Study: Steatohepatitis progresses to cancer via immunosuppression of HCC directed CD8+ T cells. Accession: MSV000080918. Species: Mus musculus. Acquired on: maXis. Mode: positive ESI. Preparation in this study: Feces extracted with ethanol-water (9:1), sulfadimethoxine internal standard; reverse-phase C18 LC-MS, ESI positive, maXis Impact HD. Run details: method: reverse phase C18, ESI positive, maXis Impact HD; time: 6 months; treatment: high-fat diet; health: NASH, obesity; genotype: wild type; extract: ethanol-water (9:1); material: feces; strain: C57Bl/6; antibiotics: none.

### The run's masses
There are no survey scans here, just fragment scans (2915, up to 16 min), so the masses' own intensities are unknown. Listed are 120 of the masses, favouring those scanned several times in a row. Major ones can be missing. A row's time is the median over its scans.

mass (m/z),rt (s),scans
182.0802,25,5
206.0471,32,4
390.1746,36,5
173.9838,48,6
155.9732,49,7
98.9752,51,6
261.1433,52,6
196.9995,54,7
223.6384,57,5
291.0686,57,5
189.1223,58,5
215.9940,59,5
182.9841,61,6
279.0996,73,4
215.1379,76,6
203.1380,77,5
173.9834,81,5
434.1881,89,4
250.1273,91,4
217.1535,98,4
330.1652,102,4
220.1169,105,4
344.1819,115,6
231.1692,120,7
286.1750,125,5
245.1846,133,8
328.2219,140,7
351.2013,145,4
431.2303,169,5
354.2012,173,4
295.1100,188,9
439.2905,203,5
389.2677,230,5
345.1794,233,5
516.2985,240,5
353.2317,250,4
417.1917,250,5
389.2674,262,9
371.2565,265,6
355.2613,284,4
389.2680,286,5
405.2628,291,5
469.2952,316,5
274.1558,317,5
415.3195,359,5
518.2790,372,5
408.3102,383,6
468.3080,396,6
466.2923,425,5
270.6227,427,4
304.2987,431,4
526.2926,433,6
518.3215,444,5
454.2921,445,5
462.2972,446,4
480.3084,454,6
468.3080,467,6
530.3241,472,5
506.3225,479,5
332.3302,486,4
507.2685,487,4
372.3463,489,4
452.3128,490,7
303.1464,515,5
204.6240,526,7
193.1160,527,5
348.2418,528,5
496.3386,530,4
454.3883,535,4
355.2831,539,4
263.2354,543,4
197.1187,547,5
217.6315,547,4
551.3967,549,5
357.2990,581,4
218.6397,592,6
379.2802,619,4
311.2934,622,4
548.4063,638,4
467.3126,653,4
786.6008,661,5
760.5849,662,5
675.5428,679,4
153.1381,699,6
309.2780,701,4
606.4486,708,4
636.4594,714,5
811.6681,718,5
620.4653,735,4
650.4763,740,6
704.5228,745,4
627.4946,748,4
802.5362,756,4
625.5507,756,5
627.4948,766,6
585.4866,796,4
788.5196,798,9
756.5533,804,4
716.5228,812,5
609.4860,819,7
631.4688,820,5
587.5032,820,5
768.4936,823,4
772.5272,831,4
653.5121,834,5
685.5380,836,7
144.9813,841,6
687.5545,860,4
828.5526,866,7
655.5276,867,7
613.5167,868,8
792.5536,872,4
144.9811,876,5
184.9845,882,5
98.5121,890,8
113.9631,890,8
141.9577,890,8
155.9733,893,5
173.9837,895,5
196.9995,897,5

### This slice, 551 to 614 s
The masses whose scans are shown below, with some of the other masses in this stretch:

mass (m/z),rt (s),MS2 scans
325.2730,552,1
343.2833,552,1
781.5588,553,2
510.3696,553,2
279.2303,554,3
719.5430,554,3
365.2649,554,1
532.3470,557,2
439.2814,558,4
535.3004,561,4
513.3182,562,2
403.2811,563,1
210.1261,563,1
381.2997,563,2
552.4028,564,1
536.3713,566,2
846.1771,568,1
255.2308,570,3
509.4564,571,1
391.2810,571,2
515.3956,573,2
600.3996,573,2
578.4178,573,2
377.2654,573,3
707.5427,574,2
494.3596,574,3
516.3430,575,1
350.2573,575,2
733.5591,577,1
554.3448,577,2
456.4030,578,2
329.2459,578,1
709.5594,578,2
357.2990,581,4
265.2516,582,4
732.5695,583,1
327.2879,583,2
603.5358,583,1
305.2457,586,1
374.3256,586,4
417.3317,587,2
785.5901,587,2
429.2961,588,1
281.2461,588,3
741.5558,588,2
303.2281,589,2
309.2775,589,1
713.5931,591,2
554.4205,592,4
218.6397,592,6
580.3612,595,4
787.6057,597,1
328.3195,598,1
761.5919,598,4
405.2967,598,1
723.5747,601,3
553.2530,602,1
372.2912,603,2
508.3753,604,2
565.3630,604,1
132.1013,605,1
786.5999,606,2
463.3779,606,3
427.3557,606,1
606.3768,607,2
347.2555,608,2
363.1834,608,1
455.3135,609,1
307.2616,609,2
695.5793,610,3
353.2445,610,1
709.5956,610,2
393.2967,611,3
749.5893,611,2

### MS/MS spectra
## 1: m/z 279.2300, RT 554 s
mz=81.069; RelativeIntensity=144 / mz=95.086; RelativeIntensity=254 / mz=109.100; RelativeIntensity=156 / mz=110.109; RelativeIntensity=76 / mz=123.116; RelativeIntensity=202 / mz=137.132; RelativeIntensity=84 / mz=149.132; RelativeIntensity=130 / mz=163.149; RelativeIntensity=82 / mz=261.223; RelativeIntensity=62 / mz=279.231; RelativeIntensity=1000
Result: Ion formula C18H31O2+; adduct and structure open.
Peak assignments:
81.069 C6H9+
95.086 C7H11+
109.100 C8H13+
123.116 C9H15+
137.132 C10H17+
149.132 C11H17+
163.149 C12H19+
279.231 C18H31O2+ precursor

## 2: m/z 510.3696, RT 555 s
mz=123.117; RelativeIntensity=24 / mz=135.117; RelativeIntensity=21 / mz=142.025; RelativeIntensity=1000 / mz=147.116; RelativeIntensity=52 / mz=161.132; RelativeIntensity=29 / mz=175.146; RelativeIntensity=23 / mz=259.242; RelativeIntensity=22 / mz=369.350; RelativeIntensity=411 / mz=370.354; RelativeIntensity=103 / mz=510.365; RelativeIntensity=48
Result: C29H52NO4P, [M+H]+: C1CC2C(CC=C3CC(OP(=O)(O)OCCN)CCC32C)C2CCC(C(C)CCCC(C)C)C12C or an isomer (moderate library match).
Peak assignments:
123.117 C9H15+
135.117 C10H15+
142.025 C2H9NO4P+
147.116 C11H15+
161.132 C12H17+
175.146 C13H19+
259.242 C19H31+
369.350 C27H45+
510.365 C29H53NO4P+ precursor

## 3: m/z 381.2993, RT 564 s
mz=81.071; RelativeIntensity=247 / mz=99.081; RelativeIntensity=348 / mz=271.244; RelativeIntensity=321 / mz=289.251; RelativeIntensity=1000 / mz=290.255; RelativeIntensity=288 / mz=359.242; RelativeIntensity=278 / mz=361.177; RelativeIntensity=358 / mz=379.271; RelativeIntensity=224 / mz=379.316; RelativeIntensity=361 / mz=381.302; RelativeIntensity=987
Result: Tentative composition C23H41O4+.

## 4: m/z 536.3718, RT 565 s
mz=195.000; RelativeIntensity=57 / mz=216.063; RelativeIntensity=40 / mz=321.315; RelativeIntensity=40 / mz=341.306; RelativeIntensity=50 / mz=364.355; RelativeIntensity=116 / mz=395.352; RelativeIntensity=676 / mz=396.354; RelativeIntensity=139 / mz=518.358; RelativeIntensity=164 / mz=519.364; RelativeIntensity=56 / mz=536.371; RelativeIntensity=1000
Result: [M+H]+ of LPE 22:1, C27H54NO7P (rule-based lipid annotation).
Peak assignments:
321.315 C22H41O+
364.355 C24H46NO+
395.352 C25H47O3+
518.358 C27H53NO6P+ loss of H2O
536.371 C27H55NO7P+ precursor

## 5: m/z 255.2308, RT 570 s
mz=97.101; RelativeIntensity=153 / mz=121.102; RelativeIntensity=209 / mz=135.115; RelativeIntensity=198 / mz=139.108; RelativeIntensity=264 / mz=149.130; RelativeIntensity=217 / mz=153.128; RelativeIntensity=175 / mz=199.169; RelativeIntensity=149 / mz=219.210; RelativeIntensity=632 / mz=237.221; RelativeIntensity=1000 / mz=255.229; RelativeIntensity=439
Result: Ion formula C16H31O2+; adduct and structure open.
Peak assignments:
97.101 C7H13+
121.102 C9H13+
135.115 C10H15+
153.128 C10H17O+
199.169 C12H23O2+ loss of C4H8
219.210 C16H27+ loss of 2 H2O
237.221 C16H29O+ loss of H2O
255.229 C16H31O2+ precursor

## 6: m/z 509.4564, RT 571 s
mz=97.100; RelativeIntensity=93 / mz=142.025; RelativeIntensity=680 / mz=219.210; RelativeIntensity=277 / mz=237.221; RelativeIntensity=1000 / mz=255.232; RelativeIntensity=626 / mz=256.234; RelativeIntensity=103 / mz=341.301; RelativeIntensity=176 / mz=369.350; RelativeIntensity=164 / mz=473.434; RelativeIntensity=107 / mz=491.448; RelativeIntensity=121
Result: Ion formula C32H61O4+; adduct and structure open.
Peak assignments:
97.100 C7H13+
219.210 C16H27+
237.221 C16H29O+
255.232 C16H31O2+
341.301 C21H41O3+
473.434 C32H57O2+ loss of 2 H2O
491.448 C32H59O3+ loss of H2O

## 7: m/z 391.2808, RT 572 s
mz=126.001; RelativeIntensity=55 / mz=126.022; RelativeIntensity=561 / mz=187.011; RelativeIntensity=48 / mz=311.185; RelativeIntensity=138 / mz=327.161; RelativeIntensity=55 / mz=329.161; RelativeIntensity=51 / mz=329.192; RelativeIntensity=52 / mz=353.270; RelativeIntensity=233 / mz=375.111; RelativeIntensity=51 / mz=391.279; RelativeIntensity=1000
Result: No formula scored well. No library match.

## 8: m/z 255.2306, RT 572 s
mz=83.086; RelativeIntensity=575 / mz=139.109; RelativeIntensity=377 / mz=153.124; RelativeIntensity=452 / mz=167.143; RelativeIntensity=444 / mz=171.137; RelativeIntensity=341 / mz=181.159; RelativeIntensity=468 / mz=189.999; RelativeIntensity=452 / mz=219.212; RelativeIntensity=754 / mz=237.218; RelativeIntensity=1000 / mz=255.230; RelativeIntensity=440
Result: Ion formula C16H31O2+; adduct and structure open.

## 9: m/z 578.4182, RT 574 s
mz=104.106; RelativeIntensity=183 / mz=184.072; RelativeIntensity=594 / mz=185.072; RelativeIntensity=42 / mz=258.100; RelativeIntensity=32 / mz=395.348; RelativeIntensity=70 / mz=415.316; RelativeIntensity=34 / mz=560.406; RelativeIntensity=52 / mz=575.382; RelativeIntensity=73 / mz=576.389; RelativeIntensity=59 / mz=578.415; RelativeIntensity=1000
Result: lysophosphatidylcholine; LPC 22:1; C30H60NO7P; [M+H]+. The chain is known only by its carbons and double bonds.
Peak assignments:
104.106 C5H14NO+
184.072 C5H15NO4P+
395.348 C25H47O3+
415.316 C27H43O3+
560.406 C30H59NO6P+ loss of H2O
578.415 C30H61NO7P+ precursor

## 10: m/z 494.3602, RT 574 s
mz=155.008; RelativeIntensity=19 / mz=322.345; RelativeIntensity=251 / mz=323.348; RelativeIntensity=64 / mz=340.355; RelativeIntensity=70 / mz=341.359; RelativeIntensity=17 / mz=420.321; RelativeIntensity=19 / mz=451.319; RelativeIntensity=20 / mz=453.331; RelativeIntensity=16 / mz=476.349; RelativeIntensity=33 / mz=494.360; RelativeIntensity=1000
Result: LPE O-20:1, C25H52NO6P, [M+H]+ (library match). Double-bond position and branching are not determined.
Peak assignments:
322.345 C22H44N+
340.355 C22H46NO+
420.321 C22H47NO4P+ loss of C3H6O2
476.349 C25H51NO5P+ loss of H2O
494.360 C25H53NO6P+ precursor

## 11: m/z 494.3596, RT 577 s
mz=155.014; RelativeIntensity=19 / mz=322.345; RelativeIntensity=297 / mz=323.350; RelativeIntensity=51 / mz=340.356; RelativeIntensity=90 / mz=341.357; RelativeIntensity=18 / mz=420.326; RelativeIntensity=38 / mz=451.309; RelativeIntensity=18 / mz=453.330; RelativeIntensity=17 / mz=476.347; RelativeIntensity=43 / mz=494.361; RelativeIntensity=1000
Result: Lipid LPE O-20:1 (C25H52NO6P, [M+H]+); chains and positions are not fixed.
Peak assignments:
322.345 C22H44N+
340.356 C22H46NO+
453.330 C23H50O6P+ loss of C2H3N
476.347 C25H51NO5P+ loss of H2O
494.361 C25H53NO6P+ precursor

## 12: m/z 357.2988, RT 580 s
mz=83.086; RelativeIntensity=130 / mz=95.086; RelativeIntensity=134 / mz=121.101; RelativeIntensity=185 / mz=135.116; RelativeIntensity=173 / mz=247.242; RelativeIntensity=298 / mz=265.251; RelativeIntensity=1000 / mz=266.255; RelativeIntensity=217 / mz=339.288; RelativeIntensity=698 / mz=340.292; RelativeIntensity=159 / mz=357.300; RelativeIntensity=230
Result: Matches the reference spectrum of MG 18:1: C21H40O4, ion [M+H]+. The chain is known only by its carbons and double bonds.
Peak assignments:
83.086 C6H11+
95.086 C7H11+
121.101 C9H13+
135.116 C10H15+
247.242 C18H31+
265.251 C18H33O+ loss of C3H8O3
339.288 C21H39O3+ loss of H2O
357.300 C21H41O4+ precursor

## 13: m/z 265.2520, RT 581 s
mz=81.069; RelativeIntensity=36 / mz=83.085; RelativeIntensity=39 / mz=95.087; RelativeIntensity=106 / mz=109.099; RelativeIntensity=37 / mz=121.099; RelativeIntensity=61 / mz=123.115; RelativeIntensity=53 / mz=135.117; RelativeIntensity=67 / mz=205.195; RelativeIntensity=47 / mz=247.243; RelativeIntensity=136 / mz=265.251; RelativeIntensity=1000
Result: Ion formula C18H33O+; adduct and structure open. Likely class: Fatty Acyls. May be an in-source fragment.
Peak assignments:
81.069 C6H9+
83.085 C6H11+
109.099 C8H13+
121.099 C9H13+
123.115 C9H15+
135.117 C10H15+
205.195 C15H25+ loss of C3H8O
247.243 C18H31+ loss of H2O
265.251 C18H33O+ precursor

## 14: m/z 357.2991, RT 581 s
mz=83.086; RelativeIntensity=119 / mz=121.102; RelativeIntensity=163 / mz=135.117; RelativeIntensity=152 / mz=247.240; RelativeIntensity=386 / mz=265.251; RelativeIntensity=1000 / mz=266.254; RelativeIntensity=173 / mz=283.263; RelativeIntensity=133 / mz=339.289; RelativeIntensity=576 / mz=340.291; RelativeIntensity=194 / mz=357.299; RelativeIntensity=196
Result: C21H40O4, seen as [M+H]+: MG 18:1.
Peak assignments:
83.086 C6H11+
121.102 C9H13+
135.117 C10H15+
247.240 C18H31+
265.251 C18H33O+ loss of C3H8O3
283.263 C18H35O2+ loss of C3H6O2
339.289 C21H39O3+ loss of H2O
357.299 C21H41O4+ precursor

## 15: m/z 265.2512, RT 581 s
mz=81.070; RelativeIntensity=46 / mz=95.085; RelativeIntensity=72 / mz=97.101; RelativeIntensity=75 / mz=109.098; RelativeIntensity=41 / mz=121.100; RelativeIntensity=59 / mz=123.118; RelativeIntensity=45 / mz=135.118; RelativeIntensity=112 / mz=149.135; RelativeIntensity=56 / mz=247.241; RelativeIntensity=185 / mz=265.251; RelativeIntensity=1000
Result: Ion formula C18H33O+; adduct and structure open. May be an in-source fragment.
Peak assignments:
81.070 C6H9+
95.085 C7H11+
97.101 C7H13+
121.100 C9H13+
135.118 C10H15+
247.241 C18H31+ loss of H2O
265.251 C18H33O+ precursor

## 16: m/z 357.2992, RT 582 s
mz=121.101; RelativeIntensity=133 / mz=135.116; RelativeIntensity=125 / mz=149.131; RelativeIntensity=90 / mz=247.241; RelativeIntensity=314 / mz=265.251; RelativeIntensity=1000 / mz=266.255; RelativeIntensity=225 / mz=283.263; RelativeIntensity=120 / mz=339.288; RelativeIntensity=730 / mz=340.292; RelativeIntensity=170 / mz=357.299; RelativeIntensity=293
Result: MG 18:1, C21H40O4, [M+H]+ (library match). Double-bond position and branching are not determined.
Peak assignments:
121.101 C9H13+
135.116 C10H15+
149.131 C11H17+
247.241 C18H31+
265.251 C18H33O+ loss of C3H8O3
283.263 C18H35O2+ loss of C3H6O2
339.288 C21H39O3+ loss of H2O
357.299 C21H41O4+ precursor

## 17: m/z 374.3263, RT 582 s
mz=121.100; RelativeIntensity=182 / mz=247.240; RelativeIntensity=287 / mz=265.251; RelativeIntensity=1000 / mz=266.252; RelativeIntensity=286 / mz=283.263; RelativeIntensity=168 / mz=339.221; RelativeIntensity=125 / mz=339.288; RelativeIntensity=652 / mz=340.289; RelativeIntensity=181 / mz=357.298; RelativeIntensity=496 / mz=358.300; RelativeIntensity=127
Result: Lipid MG 18:1 (C21H40O4, [M+NH4]+); chains and positions are not fixed.
Peak assignments:
121.100 C9H13+
247.240 C18H31+
265.251 C18H33O+
283.263 C18H35O2+ loss of C3H9NO2
339.288 C21H39O3+ loss of H2O + NH3
357.298 C21H41O4+ loss of NH3

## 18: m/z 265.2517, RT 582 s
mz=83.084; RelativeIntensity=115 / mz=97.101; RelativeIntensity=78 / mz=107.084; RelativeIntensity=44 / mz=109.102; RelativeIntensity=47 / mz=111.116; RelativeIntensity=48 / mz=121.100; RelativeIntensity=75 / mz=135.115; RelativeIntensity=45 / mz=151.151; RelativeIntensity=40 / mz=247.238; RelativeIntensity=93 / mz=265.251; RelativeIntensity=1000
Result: Ion formula C18H33O+; adduct and structure open. May be an in-source fragment.
Peak assignments:
83.084 C6H11+
97.101 C7H13+
107.084 C8H11+
111.116 C8H15+
121.100 C9H13+
135.115 C10H15+
265.251 C18H33O+ precursor

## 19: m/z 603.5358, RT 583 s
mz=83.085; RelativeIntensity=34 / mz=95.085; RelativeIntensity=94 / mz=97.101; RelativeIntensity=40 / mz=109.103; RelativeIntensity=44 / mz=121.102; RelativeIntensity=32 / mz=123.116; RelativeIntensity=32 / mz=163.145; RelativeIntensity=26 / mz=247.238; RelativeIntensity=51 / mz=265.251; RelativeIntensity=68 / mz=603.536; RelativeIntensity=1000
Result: Ion C39H71O4+, likely [M+H-H2O]+ of C39H72O5; structure open.
Peak assignments:
83.085 C6H11+
95.085 C7H11+
97.101 C7H13+
121.102 C9H13+
123.116 C9H15+
265.251 C18H33O+

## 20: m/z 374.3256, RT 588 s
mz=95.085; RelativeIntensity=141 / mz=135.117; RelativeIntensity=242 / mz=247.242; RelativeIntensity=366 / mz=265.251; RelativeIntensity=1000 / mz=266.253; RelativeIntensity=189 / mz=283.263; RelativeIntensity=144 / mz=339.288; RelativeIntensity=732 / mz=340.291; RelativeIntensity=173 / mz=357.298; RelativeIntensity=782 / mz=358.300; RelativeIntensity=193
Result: Lipid MG 18:1 (C21H40O4, [M+NH4]+); chains and positions are not fixed.
Peak assignments:
95.085 C7H11+
135.117 C10H15+
247.242 C18H31+
265.251 C18H33O+
283.263 C18H35O2+ loss of C3H9NO2
339.288 C21H39O3+ loss of H2O + NH3
357.298 C21H41O4+ loss of NH3

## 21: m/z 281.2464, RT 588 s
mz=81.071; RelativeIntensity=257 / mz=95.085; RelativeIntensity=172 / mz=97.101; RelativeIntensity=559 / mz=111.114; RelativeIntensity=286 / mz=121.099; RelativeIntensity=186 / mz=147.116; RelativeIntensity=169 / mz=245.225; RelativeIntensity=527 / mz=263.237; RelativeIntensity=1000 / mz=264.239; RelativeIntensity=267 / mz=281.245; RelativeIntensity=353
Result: Ion formula C18H33O2+; adduct and structure open. Likely class: Fatty Acyls.
Peak assignments:
81.071 C6H9+
95.085 C7H11+
97.101 C7H13+
121.099 C9H13+
147.116 C11H15+
245.225 C18H29+ loss of 2 H2O
263.237 C18H31O+ loss of H2O
281.245 C18H33O2+ precursor

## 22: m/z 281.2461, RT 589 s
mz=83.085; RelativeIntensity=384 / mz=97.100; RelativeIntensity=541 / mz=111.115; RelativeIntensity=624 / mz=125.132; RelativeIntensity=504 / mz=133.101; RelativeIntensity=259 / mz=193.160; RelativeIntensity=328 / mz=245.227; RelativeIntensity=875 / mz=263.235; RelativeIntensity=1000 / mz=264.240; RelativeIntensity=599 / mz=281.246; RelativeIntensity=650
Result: Ion formula C18H33O2+; adduct and structure open.
Peak assignments:
83.085 C6H11+
97.100 C7H13+
111.115 C8H15+
125.132 C9H17+
133.101 C10H13+
193.160 C13H21O+ loss of C5H12O
245.227 C18H29+ loss of 2 H2O
263.235 C18H31O+ loss of H2O
281.246 C18H33O2+ precursor

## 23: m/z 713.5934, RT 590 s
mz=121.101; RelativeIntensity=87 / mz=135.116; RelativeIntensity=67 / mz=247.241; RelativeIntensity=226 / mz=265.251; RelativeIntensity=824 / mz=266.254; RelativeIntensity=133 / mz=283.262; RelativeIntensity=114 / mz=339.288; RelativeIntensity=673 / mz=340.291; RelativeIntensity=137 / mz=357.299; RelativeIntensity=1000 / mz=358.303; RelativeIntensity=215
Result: Elutes with scan 17, and the two masses fit one molecule, C21H40O4, as [M+NH4]+ there and [2M+H]+ here. That would make the ion C42H81O8+.
Peak assignments:
121.101 C9H13+
135.116 C10H15+
247.241 C18H31+
265.251 C18H33O+
283.262 C18H35O2+
339.288 C21H39O3+
357.299 C21H41O4+

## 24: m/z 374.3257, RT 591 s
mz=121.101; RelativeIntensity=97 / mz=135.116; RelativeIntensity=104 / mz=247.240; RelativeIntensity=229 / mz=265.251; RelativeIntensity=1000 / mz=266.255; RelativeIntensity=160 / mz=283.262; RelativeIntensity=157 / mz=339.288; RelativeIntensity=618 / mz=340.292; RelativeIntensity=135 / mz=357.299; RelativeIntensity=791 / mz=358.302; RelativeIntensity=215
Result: Lipid MG 18:1 (C21H40O4, [M+NH4]+); chains and positions are not fixed.
Peak assignments:
121.101 C9H13+
135.116 C10H15+
247.240 C18H31+
265.251 C18H33O+
283.262 C18H35O2+ loss of C3H9NO2
339.288 C21H39O3+ loss of H2O + NH3
357.299 C21H41O4+ loss of NH3

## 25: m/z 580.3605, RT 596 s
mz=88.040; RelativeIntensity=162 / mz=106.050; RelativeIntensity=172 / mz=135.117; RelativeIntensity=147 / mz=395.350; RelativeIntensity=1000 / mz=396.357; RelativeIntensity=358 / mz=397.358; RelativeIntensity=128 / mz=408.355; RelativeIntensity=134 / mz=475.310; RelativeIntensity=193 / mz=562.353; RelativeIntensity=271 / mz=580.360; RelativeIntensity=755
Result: A weak lead: LPS 22:1, C28H54NO9P, [M+H]+.
Peak assignments:
88.040 C3H6NO2+
106.050 C3H8NO3+
135.117 C10H15+
395.350 C25H47O3+
408.355 C22H51NO3P+
562.353 C28H53NO8P+ loss of H2O
580.360 C28H55NO9P+ precursor

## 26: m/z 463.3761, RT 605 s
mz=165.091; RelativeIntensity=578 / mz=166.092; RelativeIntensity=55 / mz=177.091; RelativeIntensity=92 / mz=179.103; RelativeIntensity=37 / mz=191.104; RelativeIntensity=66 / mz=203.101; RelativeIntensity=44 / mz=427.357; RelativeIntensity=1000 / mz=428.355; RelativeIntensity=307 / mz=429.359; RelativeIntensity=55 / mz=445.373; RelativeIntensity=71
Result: [M+H]+ of C29H50O4; a weak lead is Cc1c(C)c2c(c(C)c1O)CCC(C)(CCCC(C)CCCC(C)(O)CCCC(C)(C)O)O2 or something close to it.
Possible structures for C29H50O4 [M+H]+ (probability):
0.37 Cc1c(C)c2c(c(C)c1O)CCC(C)(CCCC(C)CCCC(C)(O)CCCC(C)(C)O)O2
0.10 CC1=C(C)C(=O)C(CCC(C)(O)CCCC(C)CCCC(C)CCCC(C)(C)O)=C(C)C1=O
0.09 Cc1c(C)c2c(c(C)c1O)CCC(C)(CCCC(C)CC(O)CC(C)CCCC(C)(C)O)O2
0.04 Cc1c(C)c2c(c(C)c1O)CC(O)C(C)(CCCC(C)CCCC(C)CCCC(C)CO)O2 (in silico)
0.40 other
Peak assignments:
165.091 C10H13O2+
177.091 C11H13O2+
427.357 C29H47O2+ loss of 2 H2O

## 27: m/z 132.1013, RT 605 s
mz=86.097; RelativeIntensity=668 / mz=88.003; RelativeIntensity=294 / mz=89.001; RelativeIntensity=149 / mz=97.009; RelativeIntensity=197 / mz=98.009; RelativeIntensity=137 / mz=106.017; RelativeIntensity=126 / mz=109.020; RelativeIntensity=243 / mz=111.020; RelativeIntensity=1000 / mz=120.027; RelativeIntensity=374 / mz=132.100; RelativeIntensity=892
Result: Neutral losses: CH2O2 to 86.097. Fragments with one fitting formula: 86.097 C5H12N+. No formula scored well. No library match.

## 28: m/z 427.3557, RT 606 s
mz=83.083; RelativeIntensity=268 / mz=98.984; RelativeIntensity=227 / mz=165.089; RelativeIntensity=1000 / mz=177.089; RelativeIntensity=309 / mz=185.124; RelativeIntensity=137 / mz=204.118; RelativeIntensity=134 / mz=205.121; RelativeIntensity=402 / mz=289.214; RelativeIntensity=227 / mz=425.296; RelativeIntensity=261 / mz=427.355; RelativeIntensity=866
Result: Comes out with scan 26, and together they fit one molecule, C29H50O4, as [M+H]+ there and [M+H-2H2O]+ here. So this ion is probably C29H47O2+.

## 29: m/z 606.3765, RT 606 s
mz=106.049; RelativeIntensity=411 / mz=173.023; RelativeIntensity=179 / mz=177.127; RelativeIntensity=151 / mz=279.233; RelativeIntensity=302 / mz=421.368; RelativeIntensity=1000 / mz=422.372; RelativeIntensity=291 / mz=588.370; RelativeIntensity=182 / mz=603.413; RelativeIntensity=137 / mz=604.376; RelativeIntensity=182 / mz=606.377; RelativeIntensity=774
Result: Probably LPS 24:2, C30H56NO9P, as [M+H]+.
Peak assignments:
106.049 C3H8NO3+
177.127 C12H17O+
279.233 C18H31O2+
421.368 C27H49O3+
606.377 C30H57NO9P+ precursor

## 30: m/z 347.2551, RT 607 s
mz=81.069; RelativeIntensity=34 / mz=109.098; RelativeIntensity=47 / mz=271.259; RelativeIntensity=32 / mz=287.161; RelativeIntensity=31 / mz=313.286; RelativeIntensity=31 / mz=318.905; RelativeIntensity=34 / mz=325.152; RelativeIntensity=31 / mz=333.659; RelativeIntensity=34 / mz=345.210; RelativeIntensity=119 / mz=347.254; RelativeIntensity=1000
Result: Tentative composition C20H36NaO3+. This scan alone may not settle the call.

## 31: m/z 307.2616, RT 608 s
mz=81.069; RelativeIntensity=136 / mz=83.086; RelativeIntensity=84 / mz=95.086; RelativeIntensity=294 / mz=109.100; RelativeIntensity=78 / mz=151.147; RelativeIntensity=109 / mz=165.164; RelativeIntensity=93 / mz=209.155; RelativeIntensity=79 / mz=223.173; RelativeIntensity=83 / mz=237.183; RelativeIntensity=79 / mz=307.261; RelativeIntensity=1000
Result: A weak lead: FA 20:3, C20H34O2, [M+H]+.
Peak assignments:
81.069 C6H9+
83.086 C6H11+
95.086 C7H11+
109.100 C8H13+
151.147 C11H19+
165.164 C12H21+
209.155 C13H21O2+ loss of C7H14
237.183 C15H25O2+ loss of C5H10
307.261 C20H35O2+ precursor

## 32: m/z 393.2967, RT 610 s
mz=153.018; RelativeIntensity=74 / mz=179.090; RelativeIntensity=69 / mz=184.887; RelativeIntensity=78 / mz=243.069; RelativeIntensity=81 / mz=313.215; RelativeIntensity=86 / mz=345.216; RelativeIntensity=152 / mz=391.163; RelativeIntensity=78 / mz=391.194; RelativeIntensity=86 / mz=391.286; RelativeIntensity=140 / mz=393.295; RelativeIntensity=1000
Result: Tentative composition C22H42NaO4+. Another ion of the same compound would help confirm this.

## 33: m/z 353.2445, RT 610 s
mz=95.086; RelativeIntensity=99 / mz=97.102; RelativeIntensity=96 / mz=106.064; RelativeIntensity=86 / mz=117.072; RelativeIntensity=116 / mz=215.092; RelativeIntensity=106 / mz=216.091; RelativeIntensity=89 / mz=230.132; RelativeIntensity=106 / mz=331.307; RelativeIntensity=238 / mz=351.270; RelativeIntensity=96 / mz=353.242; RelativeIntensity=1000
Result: Tentative composition C22H34NaO2+. Another ion of the same compound would help confirm this.

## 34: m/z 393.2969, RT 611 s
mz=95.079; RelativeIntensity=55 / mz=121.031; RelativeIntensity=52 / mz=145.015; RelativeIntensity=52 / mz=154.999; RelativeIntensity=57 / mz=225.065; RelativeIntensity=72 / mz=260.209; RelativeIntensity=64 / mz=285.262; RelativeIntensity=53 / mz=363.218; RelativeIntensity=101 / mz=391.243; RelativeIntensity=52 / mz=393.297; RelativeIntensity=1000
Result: Tentative composition C22H42NaO4+. Another ion of the same compound would help confirm this.

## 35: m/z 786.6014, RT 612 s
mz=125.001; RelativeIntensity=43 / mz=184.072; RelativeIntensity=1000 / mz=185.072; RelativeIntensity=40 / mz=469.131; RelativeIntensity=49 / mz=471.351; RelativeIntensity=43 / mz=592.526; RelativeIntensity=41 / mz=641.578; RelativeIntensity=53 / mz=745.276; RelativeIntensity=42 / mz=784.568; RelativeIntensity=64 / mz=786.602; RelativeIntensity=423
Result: Fragments are those of a phosphatidylcholine. Mass fits PC 36:2, C44H84NO8P, as [M+H]+.
Peak assignments:
125.001 C2H6O4P+
184.072 C5H15NO4P+
592.526 C37H70NO4+
786.602 C44H85NO8P+ precursor

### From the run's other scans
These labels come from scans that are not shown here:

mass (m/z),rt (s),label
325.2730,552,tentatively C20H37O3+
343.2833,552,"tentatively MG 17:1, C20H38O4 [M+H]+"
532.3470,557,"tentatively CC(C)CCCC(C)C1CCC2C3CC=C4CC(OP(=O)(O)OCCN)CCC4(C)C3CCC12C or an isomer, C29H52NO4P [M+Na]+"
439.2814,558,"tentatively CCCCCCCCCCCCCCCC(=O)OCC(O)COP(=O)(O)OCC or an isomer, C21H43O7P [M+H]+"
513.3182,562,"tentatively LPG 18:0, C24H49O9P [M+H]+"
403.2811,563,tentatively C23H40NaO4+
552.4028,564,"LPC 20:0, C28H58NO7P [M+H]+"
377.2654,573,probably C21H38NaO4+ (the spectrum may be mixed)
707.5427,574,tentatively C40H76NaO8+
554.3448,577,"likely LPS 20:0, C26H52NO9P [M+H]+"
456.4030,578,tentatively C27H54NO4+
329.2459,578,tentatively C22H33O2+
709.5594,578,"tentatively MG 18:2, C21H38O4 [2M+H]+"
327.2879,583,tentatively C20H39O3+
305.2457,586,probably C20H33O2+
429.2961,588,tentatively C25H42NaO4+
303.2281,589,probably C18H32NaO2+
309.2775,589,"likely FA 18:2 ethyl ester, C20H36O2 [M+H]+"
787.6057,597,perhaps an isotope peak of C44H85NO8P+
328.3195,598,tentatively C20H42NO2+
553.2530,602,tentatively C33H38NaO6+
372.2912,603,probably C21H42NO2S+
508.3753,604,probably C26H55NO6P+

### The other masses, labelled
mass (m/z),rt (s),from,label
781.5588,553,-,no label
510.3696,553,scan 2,"tentatively CC(C)CCCC(C)C1CCC2C3CC=C4CC(OP(=O)(O)OCCN)CCC4(C)C3CCC12C or an isomer, C29H52NO4P [M+H]+"
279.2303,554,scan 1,C18H31O2+
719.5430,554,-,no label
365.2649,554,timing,probably [M+Na]+ of the molecule that gives 343.2833 (tentatively MG 17:1)
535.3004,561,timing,probably [M+Na]+ of the molecule that gives 513.3182 (tentatively LPG 18:0)
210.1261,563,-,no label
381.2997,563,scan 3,tentatively C23H41O4+
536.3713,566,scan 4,"LPE 22:1, C27H54NO7P [M+H]+"
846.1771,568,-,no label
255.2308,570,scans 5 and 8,C16H31O2+
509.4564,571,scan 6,C32H61O4+
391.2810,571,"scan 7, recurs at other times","no label (perhaps background, or a peak's tail)"
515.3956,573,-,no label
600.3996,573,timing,probably [M+Na]+ of the molecule that gives 578.4178 (LPC 22:1)
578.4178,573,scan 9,"LPC 22:1, C30H60NO7P [M+H]+"
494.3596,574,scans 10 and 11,"putatively LPE O-20:1, C25H52NO6P [M+H]+"
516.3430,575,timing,probably [M+Na]+ of the molecule that gives 494.3596 (putatively LPE O-20:1)
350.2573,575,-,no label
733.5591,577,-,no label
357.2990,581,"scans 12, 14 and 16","putatively MG 18:1, C21H40O4 [M+H]+"
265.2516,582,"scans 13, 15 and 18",C18H33O+
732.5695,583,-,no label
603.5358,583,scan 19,probably C39H72O5 [M+H-H2O]+
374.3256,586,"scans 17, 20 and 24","MG 18:1, C21H40O4 [M+NH4]+"
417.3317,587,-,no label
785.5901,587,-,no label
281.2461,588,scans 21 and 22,C18H33O2+
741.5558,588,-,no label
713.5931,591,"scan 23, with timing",probably [2M+H]+ of the molecule that gives 374.3256 (MG 18:1)
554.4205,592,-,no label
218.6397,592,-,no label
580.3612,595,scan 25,"tentatively LPS 22:1, C28H54NO9P [M+H]+"
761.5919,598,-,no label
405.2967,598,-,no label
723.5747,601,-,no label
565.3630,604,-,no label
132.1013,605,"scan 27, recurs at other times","no label (perhaps background, or a peak's tail)"
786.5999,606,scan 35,"PC 36:2, C44H84NO8P [M+H]+"
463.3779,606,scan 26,"tentatively Cc1c(C)c2c(c(C)c1O)CCC(C)(CCCC(C)CCCC(C)(O)CCCC(C)(C)O)O2 or an isomer, C29H50O4 [M+H]+"
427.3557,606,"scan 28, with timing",probably [M+H-2H2O]+ of the molecule that gives 463.3779 (C29H50O4)
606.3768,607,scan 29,"likely LPS 24:2, C30H56NO9P [M+H]+"
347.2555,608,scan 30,tentatively C20H36NaO3+
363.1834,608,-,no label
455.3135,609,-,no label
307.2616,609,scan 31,"tentatively FA 20:3, C20H34O2 [M+H]+"
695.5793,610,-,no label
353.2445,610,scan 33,tentatively C22H34NaO2+
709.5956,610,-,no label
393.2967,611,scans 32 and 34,tentatively C22H42NaO4+
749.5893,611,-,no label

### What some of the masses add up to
- At 552 s, 2 masses probably come from one molecule, tentatively MG 17:1 (C20H38O4): 343.2833 [M+H]+ and 365.2649 [M+Na]+.
- At 562 s, 2 masses probably come from one molecule, tentatively LPG 18:0 (C24H49O9P): 513.3182 [M+H]+ and 535.3004 [M+Na]+.
- At 573 s, 2 masses probably come from one molecule, LPC 22:1 (C30H60NO7P): 578.4178 [M+H]+ and 600.3996 [M+Na]+.
- At 574 s, 2 masses probably come from one molecule, putatively LPE O-20:1 (C25H52NO6P): 494.3596 [M+H]+ and 516.3430 [M+Na]+.
- At 586 s, 2 masses probably come from one molecule, MG 18:1 (C21H40O4): 374.3256 [M+NH4]+ and 713.5931 [2M+H]+.
- At 606 s, 2 masses probably come from one molecule, tentatively Cc1c(C)c2c(c(C)c1O)CCC(C)(CCCC(C)CCCC(C)(O)CCCC(C)(C)O)O2 or an isomer (C29H50O4): 463.3779 [M+H]+ and 427.3557 [M+H-2H2O]+.